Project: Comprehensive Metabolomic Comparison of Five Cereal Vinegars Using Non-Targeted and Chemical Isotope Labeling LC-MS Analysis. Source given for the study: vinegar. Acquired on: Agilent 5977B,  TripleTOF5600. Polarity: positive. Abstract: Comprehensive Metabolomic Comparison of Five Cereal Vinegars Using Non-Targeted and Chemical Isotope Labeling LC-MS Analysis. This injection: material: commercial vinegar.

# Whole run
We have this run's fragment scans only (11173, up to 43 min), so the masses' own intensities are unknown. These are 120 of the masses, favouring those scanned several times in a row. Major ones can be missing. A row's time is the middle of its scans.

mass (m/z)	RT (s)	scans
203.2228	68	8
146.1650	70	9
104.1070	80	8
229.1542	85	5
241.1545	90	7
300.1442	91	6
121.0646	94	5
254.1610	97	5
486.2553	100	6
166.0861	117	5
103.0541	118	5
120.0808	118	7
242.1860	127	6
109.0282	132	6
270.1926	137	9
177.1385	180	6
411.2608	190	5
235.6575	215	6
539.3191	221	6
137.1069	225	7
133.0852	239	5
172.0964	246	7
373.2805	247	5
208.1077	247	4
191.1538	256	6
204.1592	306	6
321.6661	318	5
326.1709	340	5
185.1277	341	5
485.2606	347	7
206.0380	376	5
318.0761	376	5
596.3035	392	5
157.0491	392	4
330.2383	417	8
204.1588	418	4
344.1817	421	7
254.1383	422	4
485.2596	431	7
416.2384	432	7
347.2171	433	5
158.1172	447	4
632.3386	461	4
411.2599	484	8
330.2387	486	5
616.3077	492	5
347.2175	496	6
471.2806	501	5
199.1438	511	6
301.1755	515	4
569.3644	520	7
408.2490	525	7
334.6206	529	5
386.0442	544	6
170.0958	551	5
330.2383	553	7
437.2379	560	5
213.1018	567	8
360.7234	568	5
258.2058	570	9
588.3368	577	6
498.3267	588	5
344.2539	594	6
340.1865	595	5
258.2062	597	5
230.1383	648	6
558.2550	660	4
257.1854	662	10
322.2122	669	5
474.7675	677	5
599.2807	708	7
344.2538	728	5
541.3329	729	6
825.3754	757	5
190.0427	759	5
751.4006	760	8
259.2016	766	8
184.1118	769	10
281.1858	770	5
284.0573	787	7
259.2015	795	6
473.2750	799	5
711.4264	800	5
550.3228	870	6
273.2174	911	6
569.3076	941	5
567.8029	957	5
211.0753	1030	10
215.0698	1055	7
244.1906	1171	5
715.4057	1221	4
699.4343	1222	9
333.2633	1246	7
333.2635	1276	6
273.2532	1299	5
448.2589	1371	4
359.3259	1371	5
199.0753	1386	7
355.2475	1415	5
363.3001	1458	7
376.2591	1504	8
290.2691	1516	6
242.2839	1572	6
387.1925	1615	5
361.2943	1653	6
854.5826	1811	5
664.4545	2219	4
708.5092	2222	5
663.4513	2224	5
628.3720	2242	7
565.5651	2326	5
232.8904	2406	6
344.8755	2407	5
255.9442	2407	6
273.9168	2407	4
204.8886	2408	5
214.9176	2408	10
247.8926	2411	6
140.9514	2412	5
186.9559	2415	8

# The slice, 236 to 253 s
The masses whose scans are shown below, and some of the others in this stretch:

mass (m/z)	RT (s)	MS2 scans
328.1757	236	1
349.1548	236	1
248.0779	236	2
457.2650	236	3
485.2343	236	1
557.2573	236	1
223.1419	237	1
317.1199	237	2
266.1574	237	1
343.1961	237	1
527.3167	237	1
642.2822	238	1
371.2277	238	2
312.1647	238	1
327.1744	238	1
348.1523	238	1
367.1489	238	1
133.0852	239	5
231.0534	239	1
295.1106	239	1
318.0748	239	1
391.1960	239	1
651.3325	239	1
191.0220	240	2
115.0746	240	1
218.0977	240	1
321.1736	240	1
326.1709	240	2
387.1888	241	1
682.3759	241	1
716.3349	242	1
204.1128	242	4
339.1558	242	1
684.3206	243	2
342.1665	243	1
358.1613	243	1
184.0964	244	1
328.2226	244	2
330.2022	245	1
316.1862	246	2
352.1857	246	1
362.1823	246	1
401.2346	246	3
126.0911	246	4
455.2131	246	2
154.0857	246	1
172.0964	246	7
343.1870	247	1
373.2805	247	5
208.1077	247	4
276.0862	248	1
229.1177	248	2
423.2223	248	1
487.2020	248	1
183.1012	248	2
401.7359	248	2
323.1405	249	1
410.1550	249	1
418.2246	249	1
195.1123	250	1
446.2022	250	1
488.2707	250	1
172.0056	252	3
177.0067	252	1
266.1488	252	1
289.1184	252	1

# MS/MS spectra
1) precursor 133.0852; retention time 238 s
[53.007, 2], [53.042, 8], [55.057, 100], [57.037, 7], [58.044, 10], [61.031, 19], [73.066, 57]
Likely formula C6H12O3 ([M+H]+, ion C6H13O3+). Some main peaks are unassigned, so the spectrum may be mixed.

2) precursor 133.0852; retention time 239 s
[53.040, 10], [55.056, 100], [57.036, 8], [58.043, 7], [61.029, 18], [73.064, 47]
Likely formula C6H12O3 ([M+H]+, ion C6H13O3+).

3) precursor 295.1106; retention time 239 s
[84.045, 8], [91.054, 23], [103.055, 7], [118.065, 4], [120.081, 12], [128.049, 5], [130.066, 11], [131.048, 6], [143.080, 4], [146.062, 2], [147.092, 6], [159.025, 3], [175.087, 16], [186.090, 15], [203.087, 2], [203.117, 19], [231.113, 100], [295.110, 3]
Likely formula C14H18N2O3S ([M+H]+, ion C14H19N2O3S+). Confidence 0.98. Likely class: Carboxylic acids and derivatives.
Fragment ions:
- 84.045 = C4H6NO+
- 91.054 = C7H7+
- 103.055 = C8H7+
- 118.065 = C8H8N+
- 120.081 = C8H10N+
- 128.049 = C9H6N+
- 130.066 = C9H8N+
- 131.048 = C9H7O+
- 147.092 = C9H11N2+
- 175.087 = C10H11N2O+
- 186.090 = C12H12NO+
- 203.117 = C12H15N2O+
- 231.113 = C13H15N2O2+
- 295.110 = C14H19N2O3S+ (precursor)

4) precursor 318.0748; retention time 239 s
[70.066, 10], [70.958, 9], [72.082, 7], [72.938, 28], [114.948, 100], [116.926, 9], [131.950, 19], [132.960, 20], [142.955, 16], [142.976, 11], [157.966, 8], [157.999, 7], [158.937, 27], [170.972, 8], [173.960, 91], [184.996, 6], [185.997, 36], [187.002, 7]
Low-mass fragments fit 72.082 C4H10N+, 70.066 C4H8N+. No confident formula. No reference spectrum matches.

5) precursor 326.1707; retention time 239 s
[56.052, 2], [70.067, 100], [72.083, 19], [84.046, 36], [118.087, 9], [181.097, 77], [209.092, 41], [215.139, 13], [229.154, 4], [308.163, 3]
Ion formula C15H24N3O5+; adduct and structure open. Confidence 1.00.
Structure candidates, most likely first:
- 17% Glu-Pro-Val, CC(C)C(NC(=O)C1CCCN1C(=O)C(N)CCC(=O)O)C(=O)O as [M+H-H2O]+
- 5% CC(C)C(NC(=O)C1CCCN1C(=O)C1CCC(=O)N1)C(=O)O as [M+H]+ (in silico)
- 3% CCCC(NC(=O)C1CCCN1C(=O)C1CCC(=O)N1)C(=O)O as [M+H]+ (in silico)
- 75% other
Fragment ions:
- 84.046 = C4H6NO+
- 118.087 = C5H12NO2+
- 181.097 = C9H13N2O2+
- 209.092 = C10H13N2O3+
- 215.139 = C10H19N2O3+
- 229.154 = C11H21N2O3+

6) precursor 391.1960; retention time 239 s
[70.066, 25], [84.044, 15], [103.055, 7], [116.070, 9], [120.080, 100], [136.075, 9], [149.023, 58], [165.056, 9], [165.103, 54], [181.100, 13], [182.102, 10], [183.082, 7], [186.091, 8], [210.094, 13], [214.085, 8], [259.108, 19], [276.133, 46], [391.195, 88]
Low-mass fragments fit 116.070 C5H10NO2+, 103.055 C8H7+, 84.044 C4H6NO+, 70.066 C4H8N+. Commonly read as 70.066 (proline immonium), though other structures fit. No confident formula. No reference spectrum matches.

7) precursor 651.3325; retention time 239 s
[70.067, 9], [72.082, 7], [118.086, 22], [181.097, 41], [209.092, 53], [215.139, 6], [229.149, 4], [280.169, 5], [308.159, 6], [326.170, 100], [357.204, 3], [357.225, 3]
Tentative composition C30H47N6O10+. This ion alone may not settle the call. Confidence 0.85.
Fragment ions:
- 72.082 = C4H10N+
- 118.086 = C5H12NO2+
- 181.097 = C9H13N2O2+
- 209.092 = C10H13N2O3+
- 215.139 = C10H19N2O3+
- 280.169 = C19H22NO+

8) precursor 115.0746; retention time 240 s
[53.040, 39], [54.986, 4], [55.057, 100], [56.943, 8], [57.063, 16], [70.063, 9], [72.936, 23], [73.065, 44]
Tentative composition C6H11O2+. This ion alone may not settle the call. Some main peaks are unassigned, so the spectrum may be mixed.

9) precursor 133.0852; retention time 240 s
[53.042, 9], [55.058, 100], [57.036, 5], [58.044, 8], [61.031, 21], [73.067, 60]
Likely formula C6H12O3 ([M+H]+, ion C6H13O3+). Some main peaks are unassigned, so the spectrum may be mixed.

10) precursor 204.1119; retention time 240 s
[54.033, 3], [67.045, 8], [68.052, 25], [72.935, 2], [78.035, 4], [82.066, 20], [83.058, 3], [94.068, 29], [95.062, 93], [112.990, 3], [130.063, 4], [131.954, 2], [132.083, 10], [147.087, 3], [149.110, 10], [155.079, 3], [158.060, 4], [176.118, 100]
Tentative composition C11H14N3O+. The call may need more than this one scan.

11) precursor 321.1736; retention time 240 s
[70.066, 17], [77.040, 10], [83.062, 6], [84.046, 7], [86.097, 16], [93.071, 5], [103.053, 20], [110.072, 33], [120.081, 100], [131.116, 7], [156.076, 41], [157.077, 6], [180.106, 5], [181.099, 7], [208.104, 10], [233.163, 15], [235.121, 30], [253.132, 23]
Low-mass fragments fit 120.081 C8H10N+, 86.097 C5H12N+, 83.062 C4H7N2+, 77.040 C6H5+, 70.066 C4H8N+. Commonly read as 120.081 (phenylalanine immonium), 86.097 (leucine or isoleucine immonium), 70.066 (proline immonium), though other structures fit. No confident formula. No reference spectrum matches.

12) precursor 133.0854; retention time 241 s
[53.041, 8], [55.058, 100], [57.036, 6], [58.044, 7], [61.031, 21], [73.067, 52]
Likely formula C6H12O3 ([M+H]+, ion C6H13O3+). Some main peaks are unassigned, so the spectrum may be mixed.

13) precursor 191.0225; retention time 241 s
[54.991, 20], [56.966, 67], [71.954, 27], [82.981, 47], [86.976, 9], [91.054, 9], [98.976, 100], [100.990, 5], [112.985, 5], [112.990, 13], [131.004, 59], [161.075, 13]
Likely inorganic or metal-containing ion. Confidence 0.80.

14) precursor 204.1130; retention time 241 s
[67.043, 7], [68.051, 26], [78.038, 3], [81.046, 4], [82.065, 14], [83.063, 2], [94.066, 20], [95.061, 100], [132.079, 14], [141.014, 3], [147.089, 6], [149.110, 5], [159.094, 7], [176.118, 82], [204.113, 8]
Likely formula C11H13N3O ([M+H]+, ion C11H14N3O+). Confidence 0.92.
Fragment ions:
- 82.065 = C5H8N+
- 94.066 = C6H8N+
- 95.061 = C5H7N2+
- 176.118 = C10H14N3+
- 204.113 = C11H14N3O+ (precursor)

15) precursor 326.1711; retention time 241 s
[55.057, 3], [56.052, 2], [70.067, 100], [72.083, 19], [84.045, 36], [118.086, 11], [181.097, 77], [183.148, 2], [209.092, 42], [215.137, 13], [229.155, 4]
Ion formula C15H24N3O5+; adduct and structure open. Confidence 1.00.
Structure candidates, most likely first:
- 17% Glu-Pro-Val, CC(C)C(NC(=O)C1CCCN1C(=O)C(N)CCC(=O)O)C(=O)O as [M+H-H2O]+
- 5% CC(C)C(NC(=O)C1CCCN1C(=O)C1CCC(=O)N1)C(=O)O as [M+H]+ (in silico)
- 3% CCCC(NC(=O)C1CCCN1C(=O)C1CCC(=O)N1)C(=O)O as [M+H]+ (in silico)
- 75% other
Fragment ions:
- 84.045 = C4H6NO+
- 118.086 = C5H12NO2+
- 181.097 = C9H13N2O2+
- 209.092 = C10H13N2O3+
- 229.155 = C11H21N2O3+

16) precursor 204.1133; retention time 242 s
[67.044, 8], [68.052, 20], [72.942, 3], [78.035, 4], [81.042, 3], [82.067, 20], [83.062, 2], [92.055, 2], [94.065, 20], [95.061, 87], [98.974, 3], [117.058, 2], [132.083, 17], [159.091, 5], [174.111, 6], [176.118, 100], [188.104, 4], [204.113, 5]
Likely formula C11H13N3O ([M+H]+, ion C11H14N3O+). Confidence 0.92.
Fragment ions:
- 78.035 = C5H4N+
- 94.065 = C6H8N+
- 95.061 = C5H7N2+
- 159.091 = C10H11N2+
- 176.118 = C10H14N3+
- 204.113 = C11H14N3O+ (precursor)

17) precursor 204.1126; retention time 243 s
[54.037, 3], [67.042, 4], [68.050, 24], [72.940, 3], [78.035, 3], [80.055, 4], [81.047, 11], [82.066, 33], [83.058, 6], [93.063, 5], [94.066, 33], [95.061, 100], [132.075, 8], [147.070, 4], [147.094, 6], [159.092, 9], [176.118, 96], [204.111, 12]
Likely formula C11H13N3O ([M+H]+, ion C11H14N3O+). Confidence 0.92.
Fragment ions:
- 68.050 = C4H6N+
- 82.066 = C5H8N+
- 94.066 = C6H8N+
- 95.061 = C5H7N2+
- 159.092 = C10H11N2+
- 176.118 = C10H14N3+

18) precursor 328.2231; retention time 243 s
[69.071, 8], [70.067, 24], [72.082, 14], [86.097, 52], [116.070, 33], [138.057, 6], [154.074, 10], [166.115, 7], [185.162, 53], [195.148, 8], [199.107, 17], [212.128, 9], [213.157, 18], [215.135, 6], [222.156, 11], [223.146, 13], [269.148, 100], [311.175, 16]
Tentative composition C16H30N3O4+. Confidence 0.66.
Structure candidates for C16H29N3O4 [M+H]+, most likely first:
- 13% Ile-Val-Pro, CCC(C)C(N)C(=O)NC(C(=O)N1CCCC1C(=O)O)C(C)C
- 13% Leu-Val-Pro, CC(C)CC(N)C(=O)NC(C(=O)N1CCCC1C(=O)O)C(C)C
- 8% Val-Ile-Pro, CCC(C)C(NC(=O)C(N)C(C)C)C(=O)N1CCCC1C(=O)O
- 6% Val-Leu-Pro, CC(C)CC(NC(=O)C(N)C(C)C)C(=O)N1CCCC1C(=O)O
- 60% other
Fragment ions:
- 72.082 = C4H10N+
- 86.097 = C5H12N+
- 116.070 = C5H10NO2+
- 195.148 = C11H19N2O+
- 199.107 = C9H15N2O3+
- 212.128 = C11H18NO3+
- 223.146 = C12H19N2O2+
- 269.148 = C13H21N2O4+

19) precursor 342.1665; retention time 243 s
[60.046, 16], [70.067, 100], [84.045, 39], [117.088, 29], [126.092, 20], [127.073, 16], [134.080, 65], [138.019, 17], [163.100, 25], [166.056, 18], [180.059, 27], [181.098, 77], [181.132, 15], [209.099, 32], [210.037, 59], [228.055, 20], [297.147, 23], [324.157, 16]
Precursor loses H2O to 324.157, CH3NO to 297.147. Low-mass fragments fit 84.045 C4H6NO+. Commonly read as 84.045 (glutamate or glutamine fragment), though other structures fit. No confident formula. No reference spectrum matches.

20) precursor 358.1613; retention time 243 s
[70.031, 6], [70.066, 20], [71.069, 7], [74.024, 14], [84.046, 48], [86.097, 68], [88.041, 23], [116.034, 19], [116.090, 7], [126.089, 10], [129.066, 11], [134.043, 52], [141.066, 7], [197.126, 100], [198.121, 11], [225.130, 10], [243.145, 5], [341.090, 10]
Low-mass fragments fit 116.034 C4H6NO3+, 88.041 C3H6NO2+, 86.097 C5H12N+, 84.046 C4H6NO+, 74.024 C2H4NO2+. Commonly read as 86.097 (leucine or isoleucine immonium), 84.046 (glutamate or glutamine fragment), though other structures fit. No confident formula. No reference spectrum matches.

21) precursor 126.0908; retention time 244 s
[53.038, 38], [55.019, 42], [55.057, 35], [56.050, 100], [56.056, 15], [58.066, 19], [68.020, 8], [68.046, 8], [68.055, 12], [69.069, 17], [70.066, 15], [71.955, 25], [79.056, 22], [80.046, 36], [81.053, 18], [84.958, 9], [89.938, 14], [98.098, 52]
Ion formula C7H12NO+; adduct and structure open. Possibly formed in the source. Confidence 0.97.
Fragment ions:
- 53.038 = C4H5+
- 56.050 = C3H6N+
- 58.066 = C3H8N+
- 69.069 = C5H9+
- 70.066 = C4H8N+
- 98.098 = C6H12N+

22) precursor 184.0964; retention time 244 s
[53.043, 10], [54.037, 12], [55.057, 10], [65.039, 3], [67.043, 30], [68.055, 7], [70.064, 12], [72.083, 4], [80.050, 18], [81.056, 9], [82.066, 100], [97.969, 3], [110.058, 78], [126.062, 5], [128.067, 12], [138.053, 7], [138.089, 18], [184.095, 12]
Tentative composition C9H14NO3+. The call may need more than this one scan.

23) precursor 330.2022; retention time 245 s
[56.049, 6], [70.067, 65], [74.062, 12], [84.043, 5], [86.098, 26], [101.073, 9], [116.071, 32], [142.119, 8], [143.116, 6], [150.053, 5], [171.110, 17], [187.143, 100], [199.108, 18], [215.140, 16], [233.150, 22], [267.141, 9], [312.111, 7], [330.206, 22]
Tentative composition C15H28N3O5+. The call may need more than this one scan.

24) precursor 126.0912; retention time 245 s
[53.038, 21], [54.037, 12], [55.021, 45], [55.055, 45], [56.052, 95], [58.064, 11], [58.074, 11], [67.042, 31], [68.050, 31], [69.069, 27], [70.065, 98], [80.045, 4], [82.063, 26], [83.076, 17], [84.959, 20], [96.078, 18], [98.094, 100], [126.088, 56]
Low-mass fragments fit 70.065 C4H8N+, 68.050 C4H6N+, 55.055 C4H7+, 53.038 C4H5+. Commonly read as 70.065 (proline immonium), though other structures fit. No confident formula. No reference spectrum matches.

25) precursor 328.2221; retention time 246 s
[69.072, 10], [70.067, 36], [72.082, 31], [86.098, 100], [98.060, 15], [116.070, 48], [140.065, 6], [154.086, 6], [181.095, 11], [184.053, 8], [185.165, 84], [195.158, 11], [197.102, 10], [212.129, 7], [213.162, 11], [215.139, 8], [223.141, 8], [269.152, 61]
Likely formula C16H29N3O4 ([M+H]+, ion C16H30N3O4+). Confidence 0.83.
Structure candidates for C16H29N3O4 [M+H]+, most likely first:
- 15% Leu-Val-Pro, CC(C)CC(N)C(=O)NC(C(=O)N1CCCC1C(=O)O)C(C)C
- 13% Ile-Val-Pro, CCC(C)C(N)C(=O)NC(C(=O)N1CCCC1C(=O)O)C(C)C
- 10% Val-Ile-Pro, CCC(C)C(NC(=O)C(N)C(C)C)C(=O)N1CCCC1C(=O)O
- 62% other
Fragment ions:
- 98.060 = C5H8NO+
- 116.070 = C5H10NO2+
- 154.086 = C8H12NO2+
- 185.165 = C10H21N2O+
- 212.129 = C11H18NO3+
- 213.162 = C11H21N2O2+
- 215.139 = C10H19N2O3+
- 269.152 = C13H21N2O4+

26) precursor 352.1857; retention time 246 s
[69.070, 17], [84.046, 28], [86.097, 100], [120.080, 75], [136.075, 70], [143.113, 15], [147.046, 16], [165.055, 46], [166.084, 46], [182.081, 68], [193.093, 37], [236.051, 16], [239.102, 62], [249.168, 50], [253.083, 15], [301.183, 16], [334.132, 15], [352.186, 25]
[M+H]+ of C17H25N3O5; a weak lead is Ile-Gly-Tyr, CCC(C)C(N)C(=O)NCC(=O)NC(Cc1ccc(O)cc1)C(=O)O or something close to it. Confidence 0.51.
Structure candidates for C17H25N3O5 [M+H]+, most likely first:
- 42% Ile-Gly-Tyr, CCC(C)C(N)C(=O)NCC(=O)NC(Cc1ccc(O)cc1)C(=O)O
- 14% Leu-Gly-Tyr, CC(C)CC(N)C(=O)NCC(=O)NC(Cc1ccc(O)cc1)C(=O)O
- 9% Gly-Leu-Tyr, CC(C)CC(NC(=O)CN)C(=O)NC(Cc1ccc(O)cc1)C(=O)O
- 35% other
Fragment ions:
- 69.070 = C5H9+
- 86.097 = C5H12N+
- 120.080 = C8H10N+
- 136.075 = C8H10NO+
- 165.055 = C9H9O3+
- 182.081 = C9H12NO3+
- 239.102 = C11H15N2O4+
- 253.083 = C11H13N2O5+
- 352.186 = C17H26N3O5+ (precursor)

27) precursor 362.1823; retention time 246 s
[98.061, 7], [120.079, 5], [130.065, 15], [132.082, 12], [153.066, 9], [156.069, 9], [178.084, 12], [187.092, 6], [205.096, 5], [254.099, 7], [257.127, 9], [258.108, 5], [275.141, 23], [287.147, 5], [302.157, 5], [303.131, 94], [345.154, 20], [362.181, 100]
Low-mass fragments fit 132.082 C9H10N+, 130.065 C9H8N+. Commonly read as 130.065 (indole methylene), though other structures fit. No confident formula. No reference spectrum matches.

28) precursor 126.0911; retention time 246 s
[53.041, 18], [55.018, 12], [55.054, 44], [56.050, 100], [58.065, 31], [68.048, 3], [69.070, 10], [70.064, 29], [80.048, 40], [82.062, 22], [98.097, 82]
Ion formula C7H12NO+; adduct and structure open. Confidence 1.00.
Fragment ions:
- 55.018 = C3H3O+
- 55.054 = C4H7+
- 56.050 = C3H6N+
- 58.065 = C3H8N+
- 69.070 = C5H9+
- 98.097 = C6H12N+

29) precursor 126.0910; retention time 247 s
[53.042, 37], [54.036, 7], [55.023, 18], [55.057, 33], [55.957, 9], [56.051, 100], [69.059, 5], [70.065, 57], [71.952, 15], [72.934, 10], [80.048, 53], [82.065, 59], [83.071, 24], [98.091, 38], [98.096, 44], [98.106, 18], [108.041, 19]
Ion formula C7H12NO+; adduct and structure open. Possibly formed in the source. Some main peaks are unassigned, so the spectrum may be mixed.

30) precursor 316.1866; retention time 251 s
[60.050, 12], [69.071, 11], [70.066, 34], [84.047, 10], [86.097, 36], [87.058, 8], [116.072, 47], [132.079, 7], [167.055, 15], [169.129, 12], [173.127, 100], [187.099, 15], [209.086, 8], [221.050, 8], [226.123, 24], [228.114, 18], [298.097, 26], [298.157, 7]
Tentative composition C14H26N3O5+. Some main peaks are unassigned, so the spectrum may be mixed.

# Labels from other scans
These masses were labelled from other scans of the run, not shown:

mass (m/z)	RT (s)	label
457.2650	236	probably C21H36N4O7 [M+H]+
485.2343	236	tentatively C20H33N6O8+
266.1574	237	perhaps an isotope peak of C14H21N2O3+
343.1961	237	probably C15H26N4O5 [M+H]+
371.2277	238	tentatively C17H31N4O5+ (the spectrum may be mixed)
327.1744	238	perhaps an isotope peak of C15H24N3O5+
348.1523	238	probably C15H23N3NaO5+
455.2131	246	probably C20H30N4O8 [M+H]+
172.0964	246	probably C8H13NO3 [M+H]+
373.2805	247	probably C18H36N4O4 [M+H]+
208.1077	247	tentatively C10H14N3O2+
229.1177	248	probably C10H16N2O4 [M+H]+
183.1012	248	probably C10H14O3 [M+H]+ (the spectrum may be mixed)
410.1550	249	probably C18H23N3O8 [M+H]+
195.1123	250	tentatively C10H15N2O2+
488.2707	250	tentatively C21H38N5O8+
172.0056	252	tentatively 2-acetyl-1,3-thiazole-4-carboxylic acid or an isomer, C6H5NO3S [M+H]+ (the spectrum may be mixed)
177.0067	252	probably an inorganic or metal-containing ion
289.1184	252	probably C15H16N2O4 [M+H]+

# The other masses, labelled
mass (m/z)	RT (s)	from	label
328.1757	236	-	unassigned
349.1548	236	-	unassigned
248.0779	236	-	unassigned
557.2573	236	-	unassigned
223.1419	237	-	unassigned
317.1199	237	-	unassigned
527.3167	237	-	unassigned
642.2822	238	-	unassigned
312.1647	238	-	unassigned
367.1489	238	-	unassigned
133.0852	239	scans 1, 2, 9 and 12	probably C6H12O3 [M+H]+ (the spectrum may be mixed)
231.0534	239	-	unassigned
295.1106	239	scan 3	probably C14H18N2O3S [M+H]+
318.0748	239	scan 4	unassigned
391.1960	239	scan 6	unassigned
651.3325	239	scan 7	tentatively C30H47N6O10+
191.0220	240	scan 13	probably an inorganic or metal-containing ion
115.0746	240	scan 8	tentatively C6H11O2+ (the spectrum may be mixed)
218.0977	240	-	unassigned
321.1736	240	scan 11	unassigned
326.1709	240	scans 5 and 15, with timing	probably [M+H-NH3]+ of the molecule that gives 343.1961 (C15H26N4O5)
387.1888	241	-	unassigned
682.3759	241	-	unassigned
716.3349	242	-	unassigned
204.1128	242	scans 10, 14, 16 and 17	probably C11H13N3O [M+H]+
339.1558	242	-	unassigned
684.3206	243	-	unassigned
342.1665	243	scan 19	unassigned
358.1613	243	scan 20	unassigned
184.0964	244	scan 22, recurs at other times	tentatively C9H14NO3+ (perhaps background, or a peak's tail)
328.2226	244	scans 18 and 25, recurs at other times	probably C16H29N3O4 [M+H]+ (perhaps background, or a peak's tail)
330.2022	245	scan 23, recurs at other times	tentatively C15H28N3O5+ (perhaps background, or a peak's tail)
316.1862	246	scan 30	tentatively C14H26N3O5+ (the spectrum may be mixed)
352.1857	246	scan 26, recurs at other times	tentatively Ile-Gly-Tyr or an isomer, C17H25N3O5 [M+H]+ (perhaps background, or a peak's tail)
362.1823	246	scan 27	unassigned
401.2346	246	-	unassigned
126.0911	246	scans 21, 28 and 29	probably C7H12NO+
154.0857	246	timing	probably [M+H-H2O]+ of the molecule that gives 172.0964 (C8H13NO3)
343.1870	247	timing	probably [2M+H]+ of the molecule that gives 172.0964 (C8H13NO3)
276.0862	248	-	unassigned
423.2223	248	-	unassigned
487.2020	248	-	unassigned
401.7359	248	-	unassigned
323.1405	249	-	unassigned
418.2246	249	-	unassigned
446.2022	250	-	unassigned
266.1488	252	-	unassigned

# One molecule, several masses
- At 237 s, 2 masses probably come from one molecule, C15H26N4O5: 343.1961 [M+H]+ and 326.1709 [M+H-NH3]+.
- At 246 s, 3 masses probably come from one molecule, C8H13NO3: 172.0964 [M+H]+, 154.0857 [M+H-H2O]+ and 343.1870 [2M+H]+.